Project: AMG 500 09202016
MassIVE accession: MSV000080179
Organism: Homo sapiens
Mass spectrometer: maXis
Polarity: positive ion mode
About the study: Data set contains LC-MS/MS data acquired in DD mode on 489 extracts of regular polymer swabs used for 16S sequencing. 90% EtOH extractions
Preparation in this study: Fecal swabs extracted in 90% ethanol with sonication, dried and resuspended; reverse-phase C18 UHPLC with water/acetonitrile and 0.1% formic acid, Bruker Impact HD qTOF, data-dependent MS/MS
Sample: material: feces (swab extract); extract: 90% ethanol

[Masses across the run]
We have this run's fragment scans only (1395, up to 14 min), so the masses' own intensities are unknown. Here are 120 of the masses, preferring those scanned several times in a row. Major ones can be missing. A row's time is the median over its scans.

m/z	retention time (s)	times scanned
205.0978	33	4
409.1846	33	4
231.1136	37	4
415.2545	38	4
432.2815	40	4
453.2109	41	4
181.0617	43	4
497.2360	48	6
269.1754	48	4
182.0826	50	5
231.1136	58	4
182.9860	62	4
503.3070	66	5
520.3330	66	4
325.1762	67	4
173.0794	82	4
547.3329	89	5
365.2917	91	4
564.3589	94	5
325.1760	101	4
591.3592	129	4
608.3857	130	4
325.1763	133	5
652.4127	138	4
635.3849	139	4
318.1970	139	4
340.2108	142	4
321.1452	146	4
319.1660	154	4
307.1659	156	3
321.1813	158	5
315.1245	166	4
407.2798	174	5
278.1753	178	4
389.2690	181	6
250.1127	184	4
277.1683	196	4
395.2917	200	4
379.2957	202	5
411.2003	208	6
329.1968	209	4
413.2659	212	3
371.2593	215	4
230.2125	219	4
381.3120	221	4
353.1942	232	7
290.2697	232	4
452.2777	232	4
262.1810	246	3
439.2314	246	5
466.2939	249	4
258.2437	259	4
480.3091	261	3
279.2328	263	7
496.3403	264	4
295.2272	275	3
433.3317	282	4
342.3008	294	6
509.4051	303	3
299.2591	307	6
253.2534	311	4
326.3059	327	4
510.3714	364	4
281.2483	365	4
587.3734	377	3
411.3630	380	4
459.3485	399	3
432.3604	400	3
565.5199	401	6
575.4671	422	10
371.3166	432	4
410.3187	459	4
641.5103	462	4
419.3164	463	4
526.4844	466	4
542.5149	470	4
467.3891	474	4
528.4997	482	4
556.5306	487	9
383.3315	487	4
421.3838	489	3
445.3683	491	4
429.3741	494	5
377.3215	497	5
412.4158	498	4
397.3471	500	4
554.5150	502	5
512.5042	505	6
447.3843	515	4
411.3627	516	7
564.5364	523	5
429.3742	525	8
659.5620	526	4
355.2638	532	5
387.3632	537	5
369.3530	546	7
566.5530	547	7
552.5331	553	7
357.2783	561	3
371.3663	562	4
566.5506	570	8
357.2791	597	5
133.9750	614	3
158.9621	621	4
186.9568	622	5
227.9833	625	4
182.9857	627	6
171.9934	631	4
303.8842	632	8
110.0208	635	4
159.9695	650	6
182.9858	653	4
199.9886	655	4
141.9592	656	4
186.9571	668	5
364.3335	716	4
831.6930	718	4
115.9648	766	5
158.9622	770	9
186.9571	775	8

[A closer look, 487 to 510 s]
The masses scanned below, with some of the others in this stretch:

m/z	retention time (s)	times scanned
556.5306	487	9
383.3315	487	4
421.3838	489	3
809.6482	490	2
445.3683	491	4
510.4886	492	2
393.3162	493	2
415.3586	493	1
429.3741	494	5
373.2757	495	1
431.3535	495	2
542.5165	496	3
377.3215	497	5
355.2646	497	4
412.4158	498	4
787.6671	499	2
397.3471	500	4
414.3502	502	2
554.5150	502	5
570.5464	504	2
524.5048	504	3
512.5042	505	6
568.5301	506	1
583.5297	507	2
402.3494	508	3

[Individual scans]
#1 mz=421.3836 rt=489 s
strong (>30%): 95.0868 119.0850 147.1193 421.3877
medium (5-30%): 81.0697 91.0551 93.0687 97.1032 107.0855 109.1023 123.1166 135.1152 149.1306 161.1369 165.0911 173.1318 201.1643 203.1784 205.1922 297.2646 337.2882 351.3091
By mass alone: 123.1166 C9H15+, 107.0855 C8H11+, 91.0551 C7H7+, 81.0697 C6H9+. No formula scored well. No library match.

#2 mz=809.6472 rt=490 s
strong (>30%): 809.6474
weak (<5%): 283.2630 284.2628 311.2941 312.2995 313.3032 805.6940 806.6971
Best ion formula, uncertain: C46H90NaO9+. Another ion of the same compound would help confirm this.

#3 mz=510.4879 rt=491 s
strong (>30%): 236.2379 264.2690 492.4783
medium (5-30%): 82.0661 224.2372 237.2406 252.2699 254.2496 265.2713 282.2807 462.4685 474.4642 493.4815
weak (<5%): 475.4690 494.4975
Level 3: Cer 32:1;O2 | C32H63NO3 | [M+H]+.
Peak formulas, by exact mass: 492.4783 C32H62NO2+ (loss of H2O); 462.4685 C31H60NO+ (loss of CH4O2); 282.2807 C18H36NO+; 264.2690 C18H34N+; 254.2496 C16H32NO+; 252.2699 C17H34N+; 236.2379 C16H30N+; 224.2372 C15H30N+; 82.0661 C5H8N+

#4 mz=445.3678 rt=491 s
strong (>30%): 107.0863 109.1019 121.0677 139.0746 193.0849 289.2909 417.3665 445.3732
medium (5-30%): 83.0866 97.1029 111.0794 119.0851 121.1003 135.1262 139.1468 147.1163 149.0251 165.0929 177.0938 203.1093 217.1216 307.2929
By mass alone: 109.1019 C8H13+, 107.0863 C8H11+. No formula scored well. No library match.

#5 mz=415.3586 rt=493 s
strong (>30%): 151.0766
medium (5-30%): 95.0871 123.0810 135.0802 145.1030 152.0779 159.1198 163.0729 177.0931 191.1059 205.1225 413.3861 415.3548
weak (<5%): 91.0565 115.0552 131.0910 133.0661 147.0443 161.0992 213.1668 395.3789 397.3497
Best ion formula, uncertain: C28H47O2+. A better scan would help confirm this.
Ranked candidates for C28H46O2 [M+H]+: CC(=CCCC(C)CCCC1(C)CCc2cc(O)c(C)c(C)c2O1)CCCC(C)C (10%); CC(C)=CCCC(C)CCCC(C)CCCC1(C)CCc2cc(O)c(C)c(C)c2O1 (9%); CC(=CCCC(C)CCCC1(C)CCc2c(C)c(O)cc(C)c2O1)CCCC(C)C (7%); CC(C)=CCCC(C)CCCC(C)CCCC1(C)CCc2c(C)c(O)cc(C)c2O1 (6%); CC(=CCCC1(C)CCc2cc(O)c(C)c(C)c2O1)CCCC(C)CCCC(C)C (6%); other (62%)
Peak formulas, by exact mass: 415.3548 C28H47O2+ (precursor); 205.1225 C13H17O2+; 151.0766 C9H11O2+; 147.0443 C9H7O2+; 135.0802 C9H11O+; 123.0810 C8H11O+; 115.0552 C9H7+

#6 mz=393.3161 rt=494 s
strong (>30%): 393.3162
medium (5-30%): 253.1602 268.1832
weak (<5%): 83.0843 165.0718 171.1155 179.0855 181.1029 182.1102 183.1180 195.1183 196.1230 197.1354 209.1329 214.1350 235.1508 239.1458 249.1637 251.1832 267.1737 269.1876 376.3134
Best ion formula, uncertain: C28H41O+.
Ranked candidates: CC(C)C(C)C=CC(C)C1CCC2C3=C(C=CC21C)C1(C)CCC(O)C=C1C=C3 as [M+H]+ (7%); ergosta-7,9(11),22-trien-3beta,5beta,6beta-triol, CC(C)C(C)C=CC(C)C1CCC2C3=CC(O)C4(O)CC(O)CCC4(C)C3=CCC21C as [M+H-2H2O]+ (5%); CC(C)C(C)C=CC(C)C1CCC2C3=CC=C4C=C(O)CCC4(C)C3=CCC21C as [M+H]+ (3%); other (85%)
Peak formulas, by exact mass: 393.3162 C28H41O+ (precursor); 376.3134 C28H40+•; 268.1832 C19H24O+•; 253.1602 C18H21O+ (loss of C10H20); 249.1637 C19H21+ (loss of C9H20O); 214.1350 C15H18O+•; 209.1329 C16H17+ (loss of C12H24O); 195.1183 C15H15+ (loss of C13H26O); 183.1180 C14H15+; 179.0855 C14H11+

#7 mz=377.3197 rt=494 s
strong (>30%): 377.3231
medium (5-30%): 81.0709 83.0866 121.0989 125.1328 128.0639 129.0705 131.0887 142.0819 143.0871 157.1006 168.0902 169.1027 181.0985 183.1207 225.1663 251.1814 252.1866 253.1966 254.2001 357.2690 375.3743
The ion is C28H41+. A better scan would help confirm this.

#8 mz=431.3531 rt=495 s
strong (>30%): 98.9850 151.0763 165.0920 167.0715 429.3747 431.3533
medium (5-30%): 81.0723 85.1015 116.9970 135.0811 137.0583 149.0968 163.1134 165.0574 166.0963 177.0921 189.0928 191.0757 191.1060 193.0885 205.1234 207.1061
Best ion formula, uncertain: C28H47O3+. A better scan would help confirm this.

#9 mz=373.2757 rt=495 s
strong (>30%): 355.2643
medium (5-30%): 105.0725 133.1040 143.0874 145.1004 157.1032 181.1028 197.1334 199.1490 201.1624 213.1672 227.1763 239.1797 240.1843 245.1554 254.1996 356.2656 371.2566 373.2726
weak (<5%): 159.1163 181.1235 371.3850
The ion is C24H37O3+.
Peak formulas, by exact mass: 373.2726 C24H37O3+ (precursor); 355.2643 C24H35O2+ (loss of H2O); 245.1554 C16H21O2+ (loss of C8H16O); 239.1797 C18H23+ (loss of C6H14O3); 199.1490 C15H19+ (loss of C9H18O3); 197.1334 C15H17+ (loss of C9H20O3); 181.1235 C11H17O2+ (loss of C13H20O)

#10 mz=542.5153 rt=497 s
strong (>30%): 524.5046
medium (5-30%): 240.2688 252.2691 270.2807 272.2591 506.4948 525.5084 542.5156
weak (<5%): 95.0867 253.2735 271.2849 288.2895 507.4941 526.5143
Likely formula C33H67NO4 ([M+H]+, ion C33H68NO4+). Likely class: Sphingolipids.
Peak formulas, by exact mass: 542.5156 C33H68NO4+ (precursor); 524.5046 C33H66NO3+ (loss of H2O); 506.4948 C33H64NO2+ (loss of 2 H2O); 288.2895 C17H38NO2+; 272.2591 C16H34NO2+; 270.2807 C17H36NO+; 252.2691 C17H34N+; 240.2688 C16H34N+

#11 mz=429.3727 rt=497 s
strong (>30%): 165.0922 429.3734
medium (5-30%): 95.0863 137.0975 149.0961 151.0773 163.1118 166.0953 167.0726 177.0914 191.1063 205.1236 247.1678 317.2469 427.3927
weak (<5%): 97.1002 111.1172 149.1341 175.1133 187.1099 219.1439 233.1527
The ion is C29H49O2+.
Peak formulas, by exact mass: 429.3734 C29H49O2+ (precursor); 205.1236 C13H17O2+; 191.1063 C12H15O2+; 177.0914 C11H13O2+; 165.0922 C10H13O2+; 163.1118 C11H15O+; 149.0961 C10H13O+; 137.0975 C9H13O+; 111.1172 C8H15+; 95.0863 C7H11+

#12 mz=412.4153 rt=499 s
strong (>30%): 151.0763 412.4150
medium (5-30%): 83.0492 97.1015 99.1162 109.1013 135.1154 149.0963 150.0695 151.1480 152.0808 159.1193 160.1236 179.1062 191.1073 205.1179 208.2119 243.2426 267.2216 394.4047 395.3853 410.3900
Best ion formula, uncertain: C26H54NO2+.

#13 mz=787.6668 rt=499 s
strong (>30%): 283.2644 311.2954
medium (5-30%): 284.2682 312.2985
Tentatively CCCCCCCCCCCCCCCCCC(=O)OCCOCCOCCOCCOCCOCCOC(=O)CCCCCCCCCCCCCCC or a related isomer (C46H90O9, [M+H]+).
Peak formulas, by exact mass: 311.2954 C20H39O2+; 283.2644 C18H35O2+

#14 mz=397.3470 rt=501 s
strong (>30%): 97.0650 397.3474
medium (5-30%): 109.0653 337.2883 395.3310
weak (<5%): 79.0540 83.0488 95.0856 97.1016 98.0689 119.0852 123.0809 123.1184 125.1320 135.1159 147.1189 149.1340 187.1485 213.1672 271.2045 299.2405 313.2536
Likely formula C28H44O ([M+H]+, ion C28H45O+). Likely class: Steroids and steroid derivatives.
Peak formulas, by exact mass: 397.3474 C28H45O+ (precursor); 313.2536 C22H33O+ (loss of C6H12); 187.1485 C14H19+; 125.1320 C9H17+; 123.0809 C8H11O+; 119.0852 C9H11+; 109.0653 C7H9O+; 97.1016 C7H13+; 97.0650 C6H9O+; 95.0856 C7H11+; 83.0488 C5H7O+; 79.0540 C6H7+

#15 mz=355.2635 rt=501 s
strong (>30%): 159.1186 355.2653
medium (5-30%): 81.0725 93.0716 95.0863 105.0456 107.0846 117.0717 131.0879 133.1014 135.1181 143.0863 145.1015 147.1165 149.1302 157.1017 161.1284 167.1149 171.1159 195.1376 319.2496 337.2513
The ion is C24H35O2+.

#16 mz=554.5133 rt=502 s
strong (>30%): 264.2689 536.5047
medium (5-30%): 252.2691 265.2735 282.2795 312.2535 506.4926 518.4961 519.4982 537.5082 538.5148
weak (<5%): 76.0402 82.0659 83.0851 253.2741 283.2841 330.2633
Likely formula C34H67NO4 ([M+H]+, ion C34H68NO4+). Likely class: Organooxygen compounds.
Peak formulas, by exact mass: 536.5047 C34H66NO3+ (loss of H2O); 518.4961 C34H64NO2+ (loss of 2 H2O); 312.2535 C18H34NO3+; 282.2795 C18H36NO+; 264.2689 C18H34N+; 252.2691 C17H34N+; 83.0851 C6H11+; 82.0659 C5H8N+; 76.0402 C2H6NO2+

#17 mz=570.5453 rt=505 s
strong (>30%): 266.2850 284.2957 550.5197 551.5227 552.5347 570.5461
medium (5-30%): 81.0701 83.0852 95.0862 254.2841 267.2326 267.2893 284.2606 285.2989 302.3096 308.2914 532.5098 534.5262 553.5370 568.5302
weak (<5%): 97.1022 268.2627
The ion is C35H72NO4+.

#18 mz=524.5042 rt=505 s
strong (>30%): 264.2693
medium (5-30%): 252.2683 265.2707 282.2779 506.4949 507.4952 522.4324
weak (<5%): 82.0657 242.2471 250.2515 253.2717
Tentatively the lipid Cer 33:1;O2 (C33H65NO3, [M+H]+).
Peak formulas, by exact mass: 506.4949 C33H64NO2+ (loss of H2O); 264.2693 C18H34N+; 252.2683 C17H34N+

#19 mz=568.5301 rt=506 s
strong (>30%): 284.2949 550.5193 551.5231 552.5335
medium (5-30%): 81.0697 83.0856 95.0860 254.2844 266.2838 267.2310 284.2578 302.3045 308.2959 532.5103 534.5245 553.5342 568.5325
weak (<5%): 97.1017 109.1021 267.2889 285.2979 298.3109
Likely formula C35H69NO4 ([M+H]+, ion C35H70NO4+).

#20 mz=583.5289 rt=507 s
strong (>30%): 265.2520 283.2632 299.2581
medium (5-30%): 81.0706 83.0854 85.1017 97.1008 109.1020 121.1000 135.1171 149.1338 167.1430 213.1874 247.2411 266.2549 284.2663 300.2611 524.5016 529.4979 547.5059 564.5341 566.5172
Best ion formula, uncertain: C36H71O5+. A better scan would help confirm this.

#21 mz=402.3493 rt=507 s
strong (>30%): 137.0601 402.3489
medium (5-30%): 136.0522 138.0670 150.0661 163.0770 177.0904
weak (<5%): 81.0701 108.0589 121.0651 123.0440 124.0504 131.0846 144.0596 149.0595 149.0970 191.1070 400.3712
By mass alone: 150.0661 C7H8N3O+, 81.0701 C6H9+. No formula scored well. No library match.

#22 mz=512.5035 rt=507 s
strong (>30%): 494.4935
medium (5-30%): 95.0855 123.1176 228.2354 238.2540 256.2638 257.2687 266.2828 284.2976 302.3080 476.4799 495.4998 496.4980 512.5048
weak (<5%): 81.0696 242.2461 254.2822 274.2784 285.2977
Tentatively the lipid Cer 32:0;O2 (C32H65NO3, [M+H]+). A better scan would help confirm this.
Peak formulas, by exact mass: 512.5048 C32H66NO3+ (precursor); 494.4935 C32H64NO2+ (loss of H2O); 256.2638 C16H34NO+; 238.2540 C16H32N+; 123.1176 C9H15+; 95.0855 C7H11+

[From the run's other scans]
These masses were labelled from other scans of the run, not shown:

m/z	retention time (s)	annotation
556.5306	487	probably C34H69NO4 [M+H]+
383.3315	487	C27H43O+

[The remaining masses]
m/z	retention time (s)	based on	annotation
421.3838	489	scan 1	unassigned
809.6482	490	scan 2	tentatively C46H90NaO9+
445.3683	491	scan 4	unassigned
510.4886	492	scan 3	Cer 32:1;O2, C32H63NO3 [M+H]+
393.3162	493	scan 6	tentatively C28H41O+
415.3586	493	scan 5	tentatively C28H47O2+
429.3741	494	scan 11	C29H49O2+
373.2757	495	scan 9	C24H37O3+
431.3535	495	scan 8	tentatively C28H47O3+
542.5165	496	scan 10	probably C33H67NO4 [M+H]+
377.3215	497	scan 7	probably C28H41+
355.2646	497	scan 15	probably C24H35O2+
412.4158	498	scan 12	tentatively C26H54NO2+
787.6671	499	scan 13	tentatively CCCCCCCCCCCCCCCCCC(=O)OCCOCCOCCOCCOCCOCCOC(=O)CCCCCCCCCCCCCCC or an isomer, C46H90O9 [M+H]+, usually a lab contaminant
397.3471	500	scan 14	probably C28H44O [M+H]+
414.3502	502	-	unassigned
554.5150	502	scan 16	probably C34H67NO4 [M+H]+
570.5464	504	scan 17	probably C35H72NO4+
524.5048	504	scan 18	tentatively Cer 33:1;O2, C33H65NO3 [M+H]+
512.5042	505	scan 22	tentatively Cer 32:0;O2, C32H65NO3 [M+H]+
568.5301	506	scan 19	probably C35H69NO4 [M+H]+
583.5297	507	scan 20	tentatively C36H71O5+
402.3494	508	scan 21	unassigned